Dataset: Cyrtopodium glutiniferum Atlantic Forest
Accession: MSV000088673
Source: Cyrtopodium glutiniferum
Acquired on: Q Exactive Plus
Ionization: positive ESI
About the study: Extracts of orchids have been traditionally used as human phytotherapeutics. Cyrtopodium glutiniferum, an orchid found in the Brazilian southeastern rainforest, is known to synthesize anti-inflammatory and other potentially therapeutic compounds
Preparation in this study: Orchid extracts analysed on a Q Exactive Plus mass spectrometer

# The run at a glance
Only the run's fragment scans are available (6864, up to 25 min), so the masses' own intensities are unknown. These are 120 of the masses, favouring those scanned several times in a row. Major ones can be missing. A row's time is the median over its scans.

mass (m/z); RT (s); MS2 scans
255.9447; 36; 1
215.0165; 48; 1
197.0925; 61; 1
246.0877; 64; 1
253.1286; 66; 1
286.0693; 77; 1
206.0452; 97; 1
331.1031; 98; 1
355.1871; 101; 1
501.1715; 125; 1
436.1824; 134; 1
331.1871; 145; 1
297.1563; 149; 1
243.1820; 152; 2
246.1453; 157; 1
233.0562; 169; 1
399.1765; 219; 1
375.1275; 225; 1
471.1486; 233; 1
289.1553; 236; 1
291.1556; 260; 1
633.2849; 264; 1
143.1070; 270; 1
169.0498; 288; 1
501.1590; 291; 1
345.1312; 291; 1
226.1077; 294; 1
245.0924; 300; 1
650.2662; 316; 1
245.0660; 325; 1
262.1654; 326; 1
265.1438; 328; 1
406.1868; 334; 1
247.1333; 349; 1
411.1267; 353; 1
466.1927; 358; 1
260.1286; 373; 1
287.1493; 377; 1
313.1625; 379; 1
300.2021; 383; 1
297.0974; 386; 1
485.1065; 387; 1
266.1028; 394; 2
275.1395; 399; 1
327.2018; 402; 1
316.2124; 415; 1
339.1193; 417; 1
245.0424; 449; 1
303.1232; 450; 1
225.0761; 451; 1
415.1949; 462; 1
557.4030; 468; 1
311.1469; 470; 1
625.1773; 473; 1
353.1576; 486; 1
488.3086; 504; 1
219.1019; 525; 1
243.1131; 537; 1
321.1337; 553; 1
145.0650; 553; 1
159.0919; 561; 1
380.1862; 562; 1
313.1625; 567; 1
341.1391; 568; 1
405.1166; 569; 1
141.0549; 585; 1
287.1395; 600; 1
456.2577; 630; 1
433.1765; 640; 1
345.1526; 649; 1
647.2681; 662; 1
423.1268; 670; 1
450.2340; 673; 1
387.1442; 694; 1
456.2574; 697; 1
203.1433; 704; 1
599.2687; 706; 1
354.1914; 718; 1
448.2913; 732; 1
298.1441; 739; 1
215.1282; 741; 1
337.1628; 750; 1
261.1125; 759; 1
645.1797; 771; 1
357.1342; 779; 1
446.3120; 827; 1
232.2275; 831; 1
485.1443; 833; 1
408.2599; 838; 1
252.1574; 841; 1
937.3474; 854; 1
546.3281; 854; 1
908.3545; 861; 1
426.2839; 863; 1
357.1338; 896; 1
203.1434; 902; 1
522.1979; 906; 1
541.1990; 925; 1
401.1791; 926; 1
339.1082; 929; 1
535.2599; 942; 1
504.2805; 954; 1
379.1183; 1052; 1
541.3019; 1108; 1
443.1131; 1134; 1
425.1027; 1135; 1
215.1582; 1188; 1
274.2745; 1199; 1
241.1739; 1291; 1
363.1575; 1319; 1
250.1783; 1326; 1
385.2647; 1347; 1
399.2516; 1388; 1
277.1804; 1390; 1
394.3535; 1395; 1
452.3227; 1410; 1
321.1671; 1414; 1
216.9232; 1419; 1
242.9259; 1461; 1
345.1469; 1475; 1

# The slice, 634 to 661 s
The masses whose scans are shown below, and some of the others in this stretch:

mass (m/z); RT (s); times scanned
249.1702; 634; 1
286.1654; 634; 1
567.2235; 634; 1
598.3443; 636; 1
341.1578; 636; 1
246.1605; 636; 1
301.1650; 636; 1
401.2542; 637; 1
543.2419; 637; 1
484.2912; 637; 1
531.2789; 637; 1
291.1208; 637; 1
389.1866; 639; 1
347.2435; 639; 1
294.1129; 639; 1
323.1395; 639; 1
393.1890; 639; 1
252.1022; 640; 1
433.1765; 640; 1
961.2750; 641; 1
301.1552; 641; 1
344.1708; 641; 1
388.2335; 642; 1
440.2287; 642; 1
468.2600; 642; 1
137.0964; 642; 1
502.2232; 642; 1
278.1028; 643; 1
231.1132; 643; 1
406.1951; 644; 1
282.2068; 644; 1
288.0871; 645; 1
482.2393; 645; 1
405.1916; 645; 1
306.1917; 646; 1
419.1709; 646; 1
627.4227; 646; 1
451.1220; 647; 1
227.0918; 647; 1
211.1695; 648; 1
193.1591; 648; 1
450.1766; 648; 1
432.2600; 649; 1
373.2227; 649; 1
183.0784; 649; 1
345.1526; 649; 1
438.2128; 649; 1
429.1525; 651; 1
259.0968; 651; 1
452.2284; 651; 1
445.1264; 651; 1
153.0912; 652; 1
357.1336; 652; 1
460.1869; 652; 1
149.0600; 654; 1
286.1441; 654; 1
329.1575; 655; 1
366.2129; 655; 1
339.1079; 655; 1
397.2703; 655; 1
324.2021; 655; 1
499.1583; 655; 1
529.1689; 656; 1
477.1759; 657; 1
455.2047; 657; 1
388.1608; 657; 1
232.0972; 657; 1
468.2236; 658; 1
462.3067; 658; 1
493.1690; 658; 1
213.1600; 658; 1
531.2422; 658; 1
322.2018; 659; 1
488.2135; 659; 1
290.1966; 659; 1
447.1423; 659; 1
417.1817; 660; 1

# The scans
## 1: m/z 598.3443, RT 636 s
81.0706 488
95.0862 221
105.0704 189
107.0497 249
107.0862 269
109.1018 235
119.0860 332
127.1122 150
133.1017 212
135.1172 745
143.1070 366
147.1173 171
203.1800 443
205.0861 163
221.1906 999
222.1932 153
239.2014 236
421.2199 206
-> Likely formula C27H48O13 ([M+NH4]+, ion C27H52NO13+).
Annotated peaks:
- 239.2014 = C15H27O2+
- 221.1906 = C15H25O+
- 205.0861 = C12H13O3+
- 203.1800 = C15H23+
- 147.1173 = C11H15+
- 143.1070 = C8H15O2+
- 135.1172 = C10H15+
- 133.1017 = C10H13+
- 127.1122 = C8H15O+
- 119.0860 = C9H11+
- 109.1018 = C8H13+
- 107.0862 = C8H11+
- 107.0497 = C7H7O+
- 105.0704 = C8H9+
- 95.0862 = C7H11+
- 81.0706 = C6H9+

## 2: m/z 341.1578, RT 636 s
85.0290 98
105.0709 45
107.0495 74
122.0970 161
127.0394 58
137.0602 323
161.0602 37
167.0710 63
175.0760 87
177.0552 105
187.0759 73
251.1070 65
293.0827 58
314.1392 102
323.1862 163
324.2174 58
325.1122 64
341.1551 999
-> Fragments with one fitting formula: 127.0394 C6H7O3+, 122.0970 C8H12N+, 107.0495 C7H7O+, 85.0290 C4H5O2+.

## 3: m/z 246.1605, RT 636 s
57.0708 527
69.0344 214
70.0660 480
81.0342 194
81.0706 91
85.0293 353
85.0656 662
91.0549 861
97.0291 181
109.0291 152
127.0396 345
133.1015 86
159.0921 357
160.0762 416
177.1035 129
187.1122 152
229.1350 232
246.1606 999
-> Mass differences fit NH3 to 229.1350. Fragments with one fitting formula: 160.0762 C10H10NO+, 159.0921 C10H11N2+, 133.1015 C10H13+, 91.0549 C7H7+, 85.0656 C5H9O+, 81.0706 C6H9+, 81.0342 C5H5O+. Possible markers: 159.0921 (tryptophan immonium), 91.0549 (benzyl or tropylium).

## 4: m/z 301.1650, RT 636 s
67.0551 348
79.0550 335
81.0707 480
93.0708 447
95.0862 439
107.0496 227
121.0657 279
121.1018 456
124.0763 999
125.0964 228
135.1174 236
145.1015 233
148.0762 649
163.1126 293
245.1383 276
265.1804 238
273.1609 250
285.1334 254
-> Mass differences fit C6H12O6 to 121.1018. Fragments with one fitting formula: 163.1126 C11H15O+, 148.0762 C9H10NO+, 135.1174 C10H15+, 125.0964 C8H13O+, 124.0763 C7H10NO+, 121.1018 C9H13+, 121.0657 C8H9O+, 107.0496 C7H7O+, 95.0862 C7H11+, 93.0708 C7H9+, 81.0707 C6H9+, 79.0550 C6H7+.

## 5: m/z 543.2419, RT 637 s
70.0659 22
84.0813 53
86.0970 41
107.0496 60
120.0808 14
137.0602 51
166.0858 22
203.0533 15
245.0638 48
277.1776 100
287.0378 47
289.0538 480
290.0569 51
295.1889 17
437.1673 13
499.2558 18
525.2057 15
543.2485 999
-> Fragments with one fitting formula: 107.0496 C7H7O+, 86.0970 C5H12N+, 84.0813 C5H10N+.

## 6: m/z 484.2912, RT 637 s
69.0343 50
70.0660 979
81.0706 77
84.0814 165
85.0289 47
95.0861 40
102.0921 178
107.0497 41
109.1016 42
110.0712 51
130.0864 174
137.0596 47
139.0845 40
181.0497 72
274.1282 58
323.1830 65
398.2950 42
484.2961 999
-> Fragments with one fitting formula: 102.0921 C5H12NO+, 84.0814 C5H10N+, 81.0706 C6H9+, 69.0343 C4H5O+. Possible markers: 84.0814 (lysine or pipecolate immonium).

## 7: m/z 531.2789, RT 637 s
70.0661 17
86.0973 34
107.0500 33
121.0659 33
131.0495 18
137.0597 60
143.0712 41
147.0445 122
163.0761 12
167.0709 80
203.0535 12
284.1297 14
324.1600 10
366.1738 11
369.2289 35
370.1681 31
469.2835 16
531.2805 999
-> Fragments with one fitting formula: 143.0712 C7H11O3+, 131.0495 C9H7O+, 121.0659 C8H9O+, 107.0500 C7H7O+, 86.0973 C5H12N+. Possible markers: 86.0973 (leucine or isoleucine immonium).

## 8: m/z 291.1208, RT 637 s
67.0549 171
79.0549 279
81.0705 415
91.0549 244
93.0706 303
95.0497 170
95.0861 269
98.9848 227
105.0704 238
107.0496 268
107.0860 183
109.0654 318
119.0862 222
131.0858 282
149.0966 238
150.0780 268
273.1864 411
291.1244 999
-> Fragments with one fitting formula: 150.0780 C6H8N5+, 149.0966 C10H13O+, 131.0858 C10H11+, 119.0862 C9H11+, 109.0654 C7H9O+, 107.0860 C8H11+, 107.0496 C7H7O+, 105.0704 C8H9+, 95.0861 C7H11+, 95.0497 C6H7O+, 93.0706 C7H9+, 91.0549 C7H7+, 81.0705 C6H9+, 79.0549 C6H7+, 67.0549 C5H7+. Possible markers: 91.0549 (benzyl or tropylium).

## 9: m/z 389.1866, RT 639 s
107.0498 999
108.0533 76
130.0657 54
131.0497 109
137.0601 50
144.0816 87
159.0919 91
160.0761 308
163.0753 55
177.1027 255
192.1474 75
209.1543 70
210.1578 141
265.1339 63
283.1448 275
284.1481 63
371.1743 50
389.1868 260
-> Best ion formula, uncertain: C24H25N2O3+.
Annotated peaks:
- 389.1868 = precursor
- 283.1448 = C17H19N2O2+
- 177.1027 = C10H13N2O+
- 163.0753 = C10H11O2+
- 160.0761 = C10H10NO+
- 159.0919 = C10H11N2+
- 144.0816 = C10H10N+
- 137.0601 = C8H9O2+
- 131.0497 = C9H7O+
- 130.0657 = C9H8N+
- 107.0498 = C7H7O+

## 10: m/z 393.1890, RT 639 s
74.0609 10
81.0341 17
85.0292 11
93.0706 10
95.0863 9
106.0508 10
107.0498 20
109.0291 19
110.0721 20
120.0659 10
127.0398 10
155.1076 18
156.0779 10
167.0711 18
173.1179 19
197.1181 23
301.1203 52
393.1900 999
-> Best ion formula, uncertain: C19H30NaO7+. This ion alone may not settle the call.
Annotated peaks:
- 393.1900 = precursor
- 197.1181 = C11H17O3+
- 173.1179 = C9H17O3+
- 167.0711 = C9H11O3+
- 155.1076 = C9H15O2+
- 127.0398 = C6H7O3+
- 109.0291 = C6H5O2+
- 107.0498 = C7H7O+
- 95.0863 = C7H11+
- 93.0706 = C7H9+
- 85.0292 = C4H5O2+
- 81.0341 = C5H5O+

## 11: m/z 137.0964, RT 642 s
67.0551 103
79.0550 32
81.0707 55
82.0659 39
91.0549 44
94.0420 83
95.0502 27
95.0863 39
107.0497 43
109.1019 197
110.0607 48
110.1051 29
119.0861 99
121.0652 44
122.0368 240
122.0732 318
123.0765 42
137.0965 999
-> Likely formula C9H12O ([M+H]+, ion C9H13O+).
Annotated peaks:
- 137.0965 = precursor
- 122.0732 = C8H10O+•
- 121.0652 = C8H9O+
- 119.0861 = C9H11+
- 109.1019 = C8H13+
- 107.0497 = C7H7O+
- 95.0863 = C7H11+
- 95.0502 = C6H7O+
- 94.0420 = C6H6O+•
- 91.0549 = C7H7+
- 81.0707 = C6H9+
- 79.0550 = C6H7+
- 67.0551 = C5H7+
Chance of each structure for C9H12O [M+H]+:
- Mesitol, Cc1cc(C)c(O)c(C)c1 (0.18)
- 2,4,4-trimethylcyclohexa-2,5-dien-1-one, CC1=CC(C)(C)C=CC1=O (0.18)
- 2,3,6-Trimethylphenol, Cc1ccc(C)c(O)c1C (0.06)
- 3,4,5-trimethylphenol, Cc1cc(O)cc(C)c1C (0.05)
- 2,3,5-trimethylphenol, Cc1cc(C)c(C)c(O)c1 (0.04)
- something else (0.49)

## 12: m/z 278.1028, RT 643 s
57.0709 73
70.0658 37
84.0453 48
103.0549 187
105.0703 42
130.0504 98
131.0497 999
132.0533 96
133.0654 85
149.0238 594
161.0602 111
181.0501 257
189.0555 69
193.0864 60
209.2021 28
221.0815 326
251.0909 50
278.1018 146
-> Ion formula C14H16NO5+; adduct and structure open.
Annotated peaks:
- 278.1018 = precursor
- 221.0815 = C12H13O4+
- 193.0864 = C11H13O3+
- 189.0555 = C11H9O3+
- 181.0501 = C9H9O4+
- 161.0602 = C10H9O2+
- 149.0238 = C8H5O3+
- 133.0654 = C9H9O+
- 131.0497 = C9H7O+
- 130.0504 = C5H8NO3+
- 105.0703 = C8H9+
- 103.0549 = C8H7+
- 84.0453 = C4H6NO+
- 57.0709 = C4H9+

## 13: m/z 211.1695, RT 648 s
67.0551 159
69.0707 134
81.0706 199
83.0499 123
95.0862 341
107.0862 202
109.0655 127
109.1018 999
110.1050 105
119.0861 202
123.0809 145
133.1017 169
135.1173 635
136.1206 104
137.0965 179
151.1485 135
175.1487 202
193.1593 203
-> Likely formula C13H22O2 ([M+H]+, ion C13H23O2+).
Annotated peaks:
- 193.1593 = C13H21O+
- 175.1487 = C13H19+
- 151.1485 = C11H19+
- 137.0965 = C9H13O+
- 135.1173 = C10H15+
- 133.1017 = C10H13+
- 123.0809 = C8H11O+
- 109.1018 = C8H13+
- 109.0655 = C7H9O+
- 107.0862 = C8H11+
- 95.0862 = C7H11+
- 83.0499 = C5H7O+
- 81.0706 = C6H9+
- 69.0707 = C5H9+
- 67.0551 = C5H7+

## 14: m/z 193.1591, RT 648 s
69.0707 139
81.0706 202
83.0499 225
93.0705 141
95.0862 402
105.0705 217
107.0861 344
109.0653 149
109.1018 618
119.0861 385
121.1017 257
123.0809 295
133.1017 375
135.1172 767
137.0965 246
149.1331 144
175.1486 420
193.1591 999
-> Appears at about the same time as scan 13, and together they fit one molecule, C13H22O2, as [M+H]+ there and [M+H-H2O]+ here. The ion is then C13H21O+.
Annotated peaks:
- 193.1591 = precursor
- 175.1486 = C13H19+
- 149.1331 = C11H17+
- 137.0965 = C9H13O+
- 135.1172 = C10H15+
- 133.1017 = C10H13+
- 123.0809 = C8H11O+
- 121.1017 = C9H13+
- 119.0861 = C9H11+
- 109.1018 = C8H13+
- 109.0653 = C7H9O+
- 107.0861 = C8H11+
- 105.0705 = C8H9+
- 95.0862 = C7H11+
- 93.0705 = C7H9+
- 83.0499 = C5H7O+
- 81.0706 = C6H9+
- 69.0707 = C5H9+

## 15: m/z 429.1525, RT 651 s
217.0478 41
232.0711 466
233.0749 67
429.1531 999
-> [M+Na]+ of C21H26O8; best candidate, uncertain: COc1cc(C(O)C(CO)Oc2c(OC)cc(C=CCO)cc2OC)ccc1O.
Annotated peaks:
- 429.1531 = precursor
- 232.0711 = C11H13NaO4+•
- 217.0478 = C10H10NaO4+
Chance of each structure for C21H26O8 [M+Na]+:
- COc1cc(C(O)C(CO)Oc2c(OC)cc(C=CCO)cc2OC)ccc1O (0.60)
- COc1ccc(C(O)C(CO)Oc2c(OC)cc(C=CCO)cc2OC)cc1O (0.04)
- something else (0.36)

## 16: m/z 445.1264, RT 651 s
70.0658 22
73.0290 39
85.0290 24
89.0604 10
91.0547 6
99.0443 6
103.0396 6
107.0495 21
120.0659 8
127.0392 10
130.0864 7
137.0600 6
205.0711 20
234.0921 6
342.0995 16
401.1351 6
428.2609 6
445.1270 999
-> Comes out with scan 15, and together they fit one molecule, C21H26O8, as [M+Na]+ there and [M+K]+ here. Going by this scan only: Fragments with one fitting formula: 127.0392 C6H7O3+, 120.0659 C4H10NO3+, 107.0495 C7H7O+, 103.0396 C4H7O3+, 99.0443 C5H7O2+, 91.0547 C7H7+, 89.0604 C4H9O2+, 85.0290 C4H5O2+, 73.0290 C3H5O2+, 70.0658 C4H8N+. Possible markers: 89.0604 (polyethylene glycol unit), 70.0658 (proline immonium).

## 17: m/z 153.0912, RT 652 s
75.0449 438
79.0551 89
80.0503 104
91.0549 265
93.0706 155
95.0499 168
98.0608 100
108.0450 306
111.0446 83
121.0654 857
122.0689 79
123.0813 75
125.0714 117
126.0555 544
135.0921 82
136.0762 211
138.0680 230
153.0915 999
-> Ion formula C9H13O2+; adduct and structure open.
Annotated peaks:
- 153.0915 = precursor
- 138.0680 = C8H10O2+•
- 123.0813 = C8H11O+
- 121.0654 = C8H9O+
- 111.0446 = C6H7O2+
- 95.0499 = C6H7O+
- 93.0706 = C7H9+
- 91.0549 = C7H7+
- 79.0551 = C6H7+
- 75.0449 = C3H7O2+

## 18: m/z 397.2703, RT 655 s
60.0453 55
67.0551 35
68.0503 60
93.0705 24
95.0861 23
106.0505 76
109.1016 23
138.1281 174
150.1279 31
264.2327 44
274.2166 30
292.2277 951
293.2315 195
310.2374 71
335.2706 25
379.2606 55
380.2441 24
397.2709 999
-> Likely formula C21H36N2O5 ([M+H]+, ion C21H37N2O5+). Likely class: Carboxylic acids and derivatives.
Annotated peaks:
- 397.2709 = precursor
- 379.2606 = C21H35N2O4+
- 292.2277 = C18H30NO2+
- 264.2327 = C17H30NO+
- 138.1281 = C9H16N+
- 106.0505 = C3H8NO3+
- 68.0503 = C4H6N+
- 60.0453 = C2H6NO+

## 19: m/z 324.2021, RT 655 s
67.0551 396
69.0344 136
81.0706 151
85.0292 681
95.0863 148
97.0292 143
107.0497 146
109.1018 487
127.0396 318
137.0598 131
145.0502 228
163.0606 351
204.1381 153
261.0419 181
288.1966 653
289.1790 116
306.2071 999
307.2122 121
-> Likely formula C14H26O7 ([M+NH4]+, ion C14H30NO7+).
Annotated peaks:
- 163.0606 = C6H11O5+
- 145.0502 = C6H9O4+
- 137.0598 = C8H9O2+
- 127.0396 = C6H7O3+
- 109.1018 = C8H13+
- 107.0497 = C7H7O+
- 97.0292 = C5H5O2+
- 95.0863 = C7H11+
- 85.0292 = C4H5O2+
- 81.0706 = C6H9+
- 69.0344 = C4H5O+
- 67.0551 = C5H7+

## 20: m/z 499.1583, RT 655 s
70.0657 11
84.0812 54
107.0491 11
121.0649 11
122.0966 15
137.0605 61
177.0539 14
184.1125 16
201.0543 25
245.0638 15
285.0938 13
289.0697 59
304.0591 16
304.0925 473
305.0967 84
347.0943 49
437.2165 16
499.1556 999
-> Fragments with one fitting formula: 137.0605 C8H9O2+, 84.0812 C5H10N+.

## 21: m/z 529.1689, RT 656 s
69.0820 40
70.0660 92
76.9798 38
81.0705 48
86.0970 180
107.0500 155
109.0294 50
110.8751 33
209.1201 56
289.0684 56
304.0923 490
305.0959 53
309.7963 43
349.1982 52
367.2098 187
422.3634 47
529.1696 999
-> Fragments with one fitting formula: 109.0294 C6H5O2+, 107.0500 C7H7O+, 86.0970 C5H12N+, 81.0705 C6H9+. Possible markers: 86.0970 (leucine or isoleucine immonium).

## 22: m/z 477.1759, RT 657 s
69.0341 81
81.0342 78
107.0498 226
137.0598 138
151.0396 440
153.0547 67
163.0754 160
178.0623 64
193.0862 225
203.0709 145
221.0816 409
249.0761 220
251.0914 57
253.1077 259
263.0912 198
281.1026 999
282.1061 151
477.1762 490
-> Best ion formula, uncertain: C24H29O10+.
Annotated peaks:
- 477.1762 = precursor
- 281.1026 = C14H17O6+
- 253.1077 = C13H17O5+
- 249.0761 = C13H13O5+
- 221.0816 = C12H13O4+
- 203.0709 = C12H11O3+
- 193.0862 = C11H13O3+
- 163.0754 = C10H11O2+
- 153.0547 = C8H9O3+
- 151.0396 = C8H7O3+
- 137.0598 = C8H9O2+
- 107.0498 = C7H7O+
- 81.0342 = C5H5O+
- 69.0341 = C4H5O+

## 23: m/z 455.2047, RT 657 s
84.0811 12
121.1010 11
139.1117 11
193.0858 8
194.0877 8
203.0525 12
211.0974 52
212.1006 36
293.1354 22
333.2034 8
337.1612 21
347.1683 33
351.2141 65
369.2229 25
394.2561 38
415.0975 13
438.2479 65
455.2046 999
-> Fragments with one fitting formula: 84.0811 C5H10N+. Possible markers: 84.0811 (lysine or pipecolate immonium).

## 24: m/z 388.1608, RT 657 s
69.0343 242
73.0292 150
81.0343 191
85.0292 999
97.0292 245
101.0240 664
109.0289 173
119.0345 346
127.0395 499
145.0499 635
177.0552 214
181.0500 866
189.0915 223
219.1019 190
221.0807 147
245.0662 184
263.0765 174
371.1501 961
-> Likely formula C17H22O9 ([M+NH4]+, ion C17H26NO9+).
Annotated peaks:
- 245.0662 = C10H13O7+
- 219.1019 = C13H15O3+
- 189.0915 = C12H13O2+
- 181.0500 = C9H9O4+
- 177.0552 = C10H9O3+
- 145.0499 = C6H9O4+
- 127.0395 = C6H7O3+
- 119.0345 = C4H7O4+
- 109.0289 = C6H5O2+
- 101.0240 = C4H5O3+
- 97.0292 = C5H5O2+
- 85.0292 = C4H5O2+
- 81.0343 = C5H5O+
- 73.0292 = C3H5O2+
- 69.0343 = C4H5O+

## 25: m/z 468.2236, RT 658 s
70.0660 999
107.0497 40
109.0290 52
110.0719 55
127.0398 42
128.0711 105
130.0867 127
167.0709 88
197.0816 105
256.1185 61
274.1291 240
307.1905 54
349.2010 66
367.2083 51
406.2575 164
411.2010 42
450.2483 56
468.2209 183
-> Fragments with one fitting formula: 130.0867 C6H12NO2+, 128.0711 C6H10NO2+, 110.0719 C5H8N3+, 109.0290 C6H5O2+.

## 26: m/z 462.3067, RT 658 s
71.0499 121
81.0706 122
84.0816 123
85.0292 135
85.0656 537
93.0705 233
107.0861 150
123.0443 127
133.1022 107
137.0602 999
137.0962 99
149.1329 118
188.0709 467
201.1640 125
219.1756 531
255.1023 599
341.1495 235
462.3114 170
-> Best ion formula, uncertain: C23H44NO8+. The call may need more than this one scan.
Annotated peaks:
- 462.3114 = precursor
- 219.1756 = C15H23O+
- 201.1640 = C15H21+
- 188.0709 = C11H10NO2+
- 149.1329 = C11H17+
- 137.0962 = C9H13O+
- 137.0602 = C8H9O2+
- 133.1022 = C10H13+
- 123.0443 = C7H7O2+
- 107.0861 = C8H11+
- 93.0705 = C7H9+
- 85.0656 = C5H9O+
- 85.0292 = C4H5O2+
- 81.0706 = C6H9+
- 71.0499 = C4H7O+

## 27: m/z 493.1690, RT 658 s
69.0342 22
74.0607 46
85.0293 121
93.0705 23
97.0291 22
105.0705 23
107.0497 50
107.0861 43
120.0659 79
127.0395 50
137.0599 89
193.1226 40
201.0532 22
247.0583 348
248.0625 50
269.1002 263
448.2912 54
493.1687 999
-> Likely formula C22H30O11 ([M+Na]+, ion C22H30NaO11+).
Annotated peaks:
- 493.1687 = precursor
- 269.1002 = C11H18NaO6+
- 247.0583 = C11H12NaO5+
- 201.0532 = C10H10NaO3+
- 193.1226 = C12H17O2+
- 137.0599 = C8H9O2+
- 127.0395 = C6H7O3+
- 107.0861 = C8H11+
- 107.0497 = C7H7O+
- 105.0705 = C8H9+
- 97.0291 = C5H5O2+
- 93.0705 = C7H9+
- 85.0293 = C4H5O2+
- 69.0342 = C4H5O+

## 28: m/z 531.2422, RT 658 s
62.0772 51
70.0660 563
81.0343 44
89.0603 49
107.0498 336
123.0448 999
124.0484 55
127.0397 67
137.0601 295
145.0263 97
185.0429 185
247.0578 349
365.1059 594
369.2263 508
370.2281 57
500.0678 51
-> Fragments with one fitting formula: 127.0397 C6H7O3+, 123.0448 C7H7O2+, 107.0498 C7H7O+.

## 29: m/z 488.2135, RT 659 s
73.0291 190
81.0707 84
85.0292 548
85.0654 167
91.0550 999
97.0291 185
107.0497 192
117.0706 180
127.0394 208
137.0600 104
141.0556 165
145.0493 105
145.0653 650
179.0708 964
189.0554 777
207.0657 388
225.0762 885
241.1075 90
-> Elutes with scan 27, and the two masses fit one molecule, C22H30O11, as [M+Na]+ there and [M+NH4]+ here. The ion is then C22H34NO11+.
Annotated peaks:
- 241.1075 = C12H17O5+
- 225.0762 = C11H13O5+
- 207.0657 = C11H11O4+
- 189.0554 = C11H9O3+
- 179.0708 = C10H11O3+
- 145.0653 = C10H9O+
- 145.0493 = C6H9O4+
- 141.0556 = C7H9O3+
- 137.0600 = C8H9O2+
- 127.0394 = C6H7O3+
- 117.0706 = C9H9+
- 107.0497 = C7H7O+
- 97.0291 = C5H5O2+
- 91.0550 = C7H7+
- 85.0654 = C5H9O+
- 85.0292 = C4H5O2+
- 81.0707 = C6H9+
- 73.0291 = C3H5O2+

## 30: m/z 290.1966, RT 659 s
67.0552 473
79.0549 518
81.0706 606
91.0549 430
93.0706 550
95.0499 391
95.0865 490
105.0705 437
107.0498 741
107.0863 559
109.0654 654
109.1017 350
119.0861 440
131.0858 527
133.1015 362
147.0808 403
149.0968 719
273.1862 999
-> Best ion formula, uncertain: C14H28NO5+. This ion alone may not settle the call.
Annotated peaks:
- 149.0968 = C10H13O+
- 147.0808 = C10H11O+
- 133.1015 = C10H13+
- 131.0858 = C10H11+
- 119.0861 = C9H11+
- 109.1017 = C8H13+
- 109.0654 = C7H9O+
- 107.0863 = C8H11+
- 107.0498 = C7H7O+
- 105.0705 = C8H9+
- 95.0865 = C7H11+
- 95.0499 = C6H7O+
- 93.0706 = C7H9+
- 91.0549 = C7H7+
- 81.0706 = C6H9+
- 79.0549 = C6H7+
- 67.0552 = C5H7+

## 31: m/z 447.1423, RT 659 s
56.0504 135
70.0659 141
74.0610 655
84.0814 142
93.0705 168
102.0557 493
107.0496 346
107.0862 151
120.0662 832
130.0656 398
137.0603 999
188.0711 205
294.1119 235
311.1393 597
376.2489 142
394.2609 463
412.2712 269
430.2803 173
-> Fragments with one fitting formula: 130.0656 C9H8N+, 120.0662 C4H10NO3+, 107.0862 C8H11+, 107.0496 C7H7O+, 102.0557 C4H8NO2+, 93.0705 C7H9+, 84.0814 C5H10N+, 70.0659 C4H8N+. Possible markers: 130.0656 (indole methylene).

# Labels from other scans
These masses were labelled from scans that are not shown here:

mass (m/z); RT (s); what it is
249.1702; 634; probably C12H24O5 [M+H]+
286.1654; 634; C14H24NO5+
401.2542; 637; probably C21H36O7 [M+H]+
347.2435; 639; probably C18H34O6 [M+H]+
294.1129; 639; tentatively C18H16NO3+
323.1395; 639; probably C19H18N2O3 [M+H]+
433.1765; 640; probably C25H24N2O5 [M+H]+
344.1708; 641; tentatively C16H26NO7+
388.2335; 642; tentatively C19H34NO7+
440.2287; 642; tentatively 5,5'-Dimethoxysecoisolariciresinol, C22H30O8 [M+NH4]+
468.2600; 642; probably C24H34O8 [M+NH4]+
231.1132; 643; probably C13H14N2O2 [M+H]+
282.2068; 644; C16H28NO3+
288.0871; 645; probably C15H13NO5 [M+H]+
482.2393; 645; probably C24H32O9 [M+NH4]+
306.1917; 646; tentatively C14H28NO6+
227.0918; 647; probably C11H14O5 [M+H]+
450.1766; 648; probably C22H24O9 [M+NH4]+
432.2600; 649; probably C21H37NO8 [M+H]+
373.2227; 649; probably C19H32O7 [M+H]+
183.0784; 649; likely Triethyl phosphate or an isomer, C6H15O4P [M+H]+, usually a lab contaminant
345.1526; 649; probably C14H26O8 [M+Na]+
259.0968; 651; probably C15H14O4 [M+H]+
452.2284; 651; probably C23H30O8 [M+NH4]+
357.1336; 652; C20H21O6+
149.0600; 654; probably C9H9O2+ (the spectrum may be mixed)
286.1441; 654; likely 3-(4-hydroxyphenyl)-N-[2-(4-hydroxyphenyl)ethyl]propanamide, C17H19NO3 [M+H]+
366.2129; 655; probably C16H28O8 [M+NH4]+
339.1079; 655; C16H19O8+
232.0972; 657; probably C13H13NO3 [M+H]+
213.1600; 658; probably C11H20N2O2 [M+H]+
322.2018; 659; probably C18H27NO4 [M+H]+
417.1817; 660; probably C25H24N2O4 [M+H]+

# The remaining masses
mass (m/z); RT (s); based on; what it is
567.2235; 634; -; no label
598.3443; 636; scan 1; probably C27H48O13 [M+NH4]+
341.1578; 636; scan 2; no label
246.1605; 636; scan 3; no label
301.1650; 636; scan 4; no label
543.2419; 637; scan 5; no label
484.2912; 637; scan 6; no label
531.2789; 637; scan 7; no label
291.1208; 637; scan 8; no label
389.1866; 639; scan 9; tentatively C24H25N2O3+
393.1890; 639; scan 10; tentatively C19H30NaO7+
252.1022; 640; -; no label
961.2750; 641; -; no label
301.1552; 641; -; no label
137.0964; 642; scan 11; probably C9H12O [M+H]+
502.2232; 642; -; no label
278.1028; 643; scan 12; C14H16NO5+
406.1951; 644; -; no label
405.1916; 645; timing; probably [M+H-H2O]+ of the molecule that gives 440.2287 (tentatively 5,5'-Dimethoxysecoisolariciresinol)
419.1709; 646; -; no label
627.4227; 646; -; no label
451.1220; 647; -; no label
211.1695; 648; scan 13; probably C13H22O2 [M+H]+
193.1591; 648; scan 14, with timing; probably [M+H-H2O]+ of the molecule that gives 211.1695 (C13H22O2)
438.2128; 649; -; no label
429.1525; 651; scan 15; tentatively COc1cc(C(O)C(CO)Oc2c(OC)cc(C=CCO)cc2OC)ccc1O, C21H26O8 [M+Na]+
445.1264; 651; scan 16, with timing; probably [M+K]+ of the molecule that gives 429.1525 (tentatively COc1cc(C(O)C(CO)Oc2c(OC)cc(C=CCO)cc2OC)ccc1O)
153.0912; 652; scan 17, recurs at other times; C9H13O2+ (perhaps background, or a peak's tail)
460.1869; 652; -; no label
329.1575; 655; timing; probably [M+Na]+ of the molecule that gives 324.2021 (C14H26O7)
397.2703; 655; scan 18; probably C21H36N2O5 [M+H]+
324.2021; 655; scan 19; probably C14H26O7 [M+NH4]+
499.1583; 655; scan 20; no label
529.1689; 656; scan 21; no label
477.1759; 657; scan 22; tentatively C24H29O10+
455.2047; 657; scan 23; no label
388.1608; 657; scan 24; probably C17H22O9 [M+NH4]+
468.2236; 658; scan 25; no label
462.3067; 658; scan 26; tentatively C23H44NO8+
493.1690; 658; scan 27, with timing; probably [M+Na]+ of the molecule that gives 488.2135 (C22H30O11)
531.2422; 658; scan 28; no label
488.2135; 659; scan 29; probably C22H30O11 [M+NH4]+
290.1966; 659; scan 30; tentatively C14H28NO5+
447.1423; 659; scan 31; no label

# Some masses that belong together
- At 642 s, 2 masses probably come from one molecule, tentatively 5,5'-Dimethoxysecoisolariciresinol (C22H30O8): 440.2287 [M+NH4]+ and 405.1916 [M+H-H2O]+.
- At 648 s, 2 masses probably come from one molecule, C13H22O2: 211.1695 [M+H]+ and 193.1591 [M+H-H2O]+.
- At 651 s, 2 masses probably come from one molecule, tentatively COc1cc(C(O)C(CO)Oc2c(OC)cc(C=CCO)cc2OC)ccc1O (C21H26O8): 429.1525 [M+Na]+ and 445.1264 [M+K]+.
- At 655 s, 2 masses probably come from one molecule, C14H26O7: 324.2021 [M+NH4]+ and 329.1575 [M+Na]+.
- At 659 s, 2 masses probably come from one molecule, C22H30O11: 488.2135 [M+NH4]+ and 493.1690 [M+Na]+.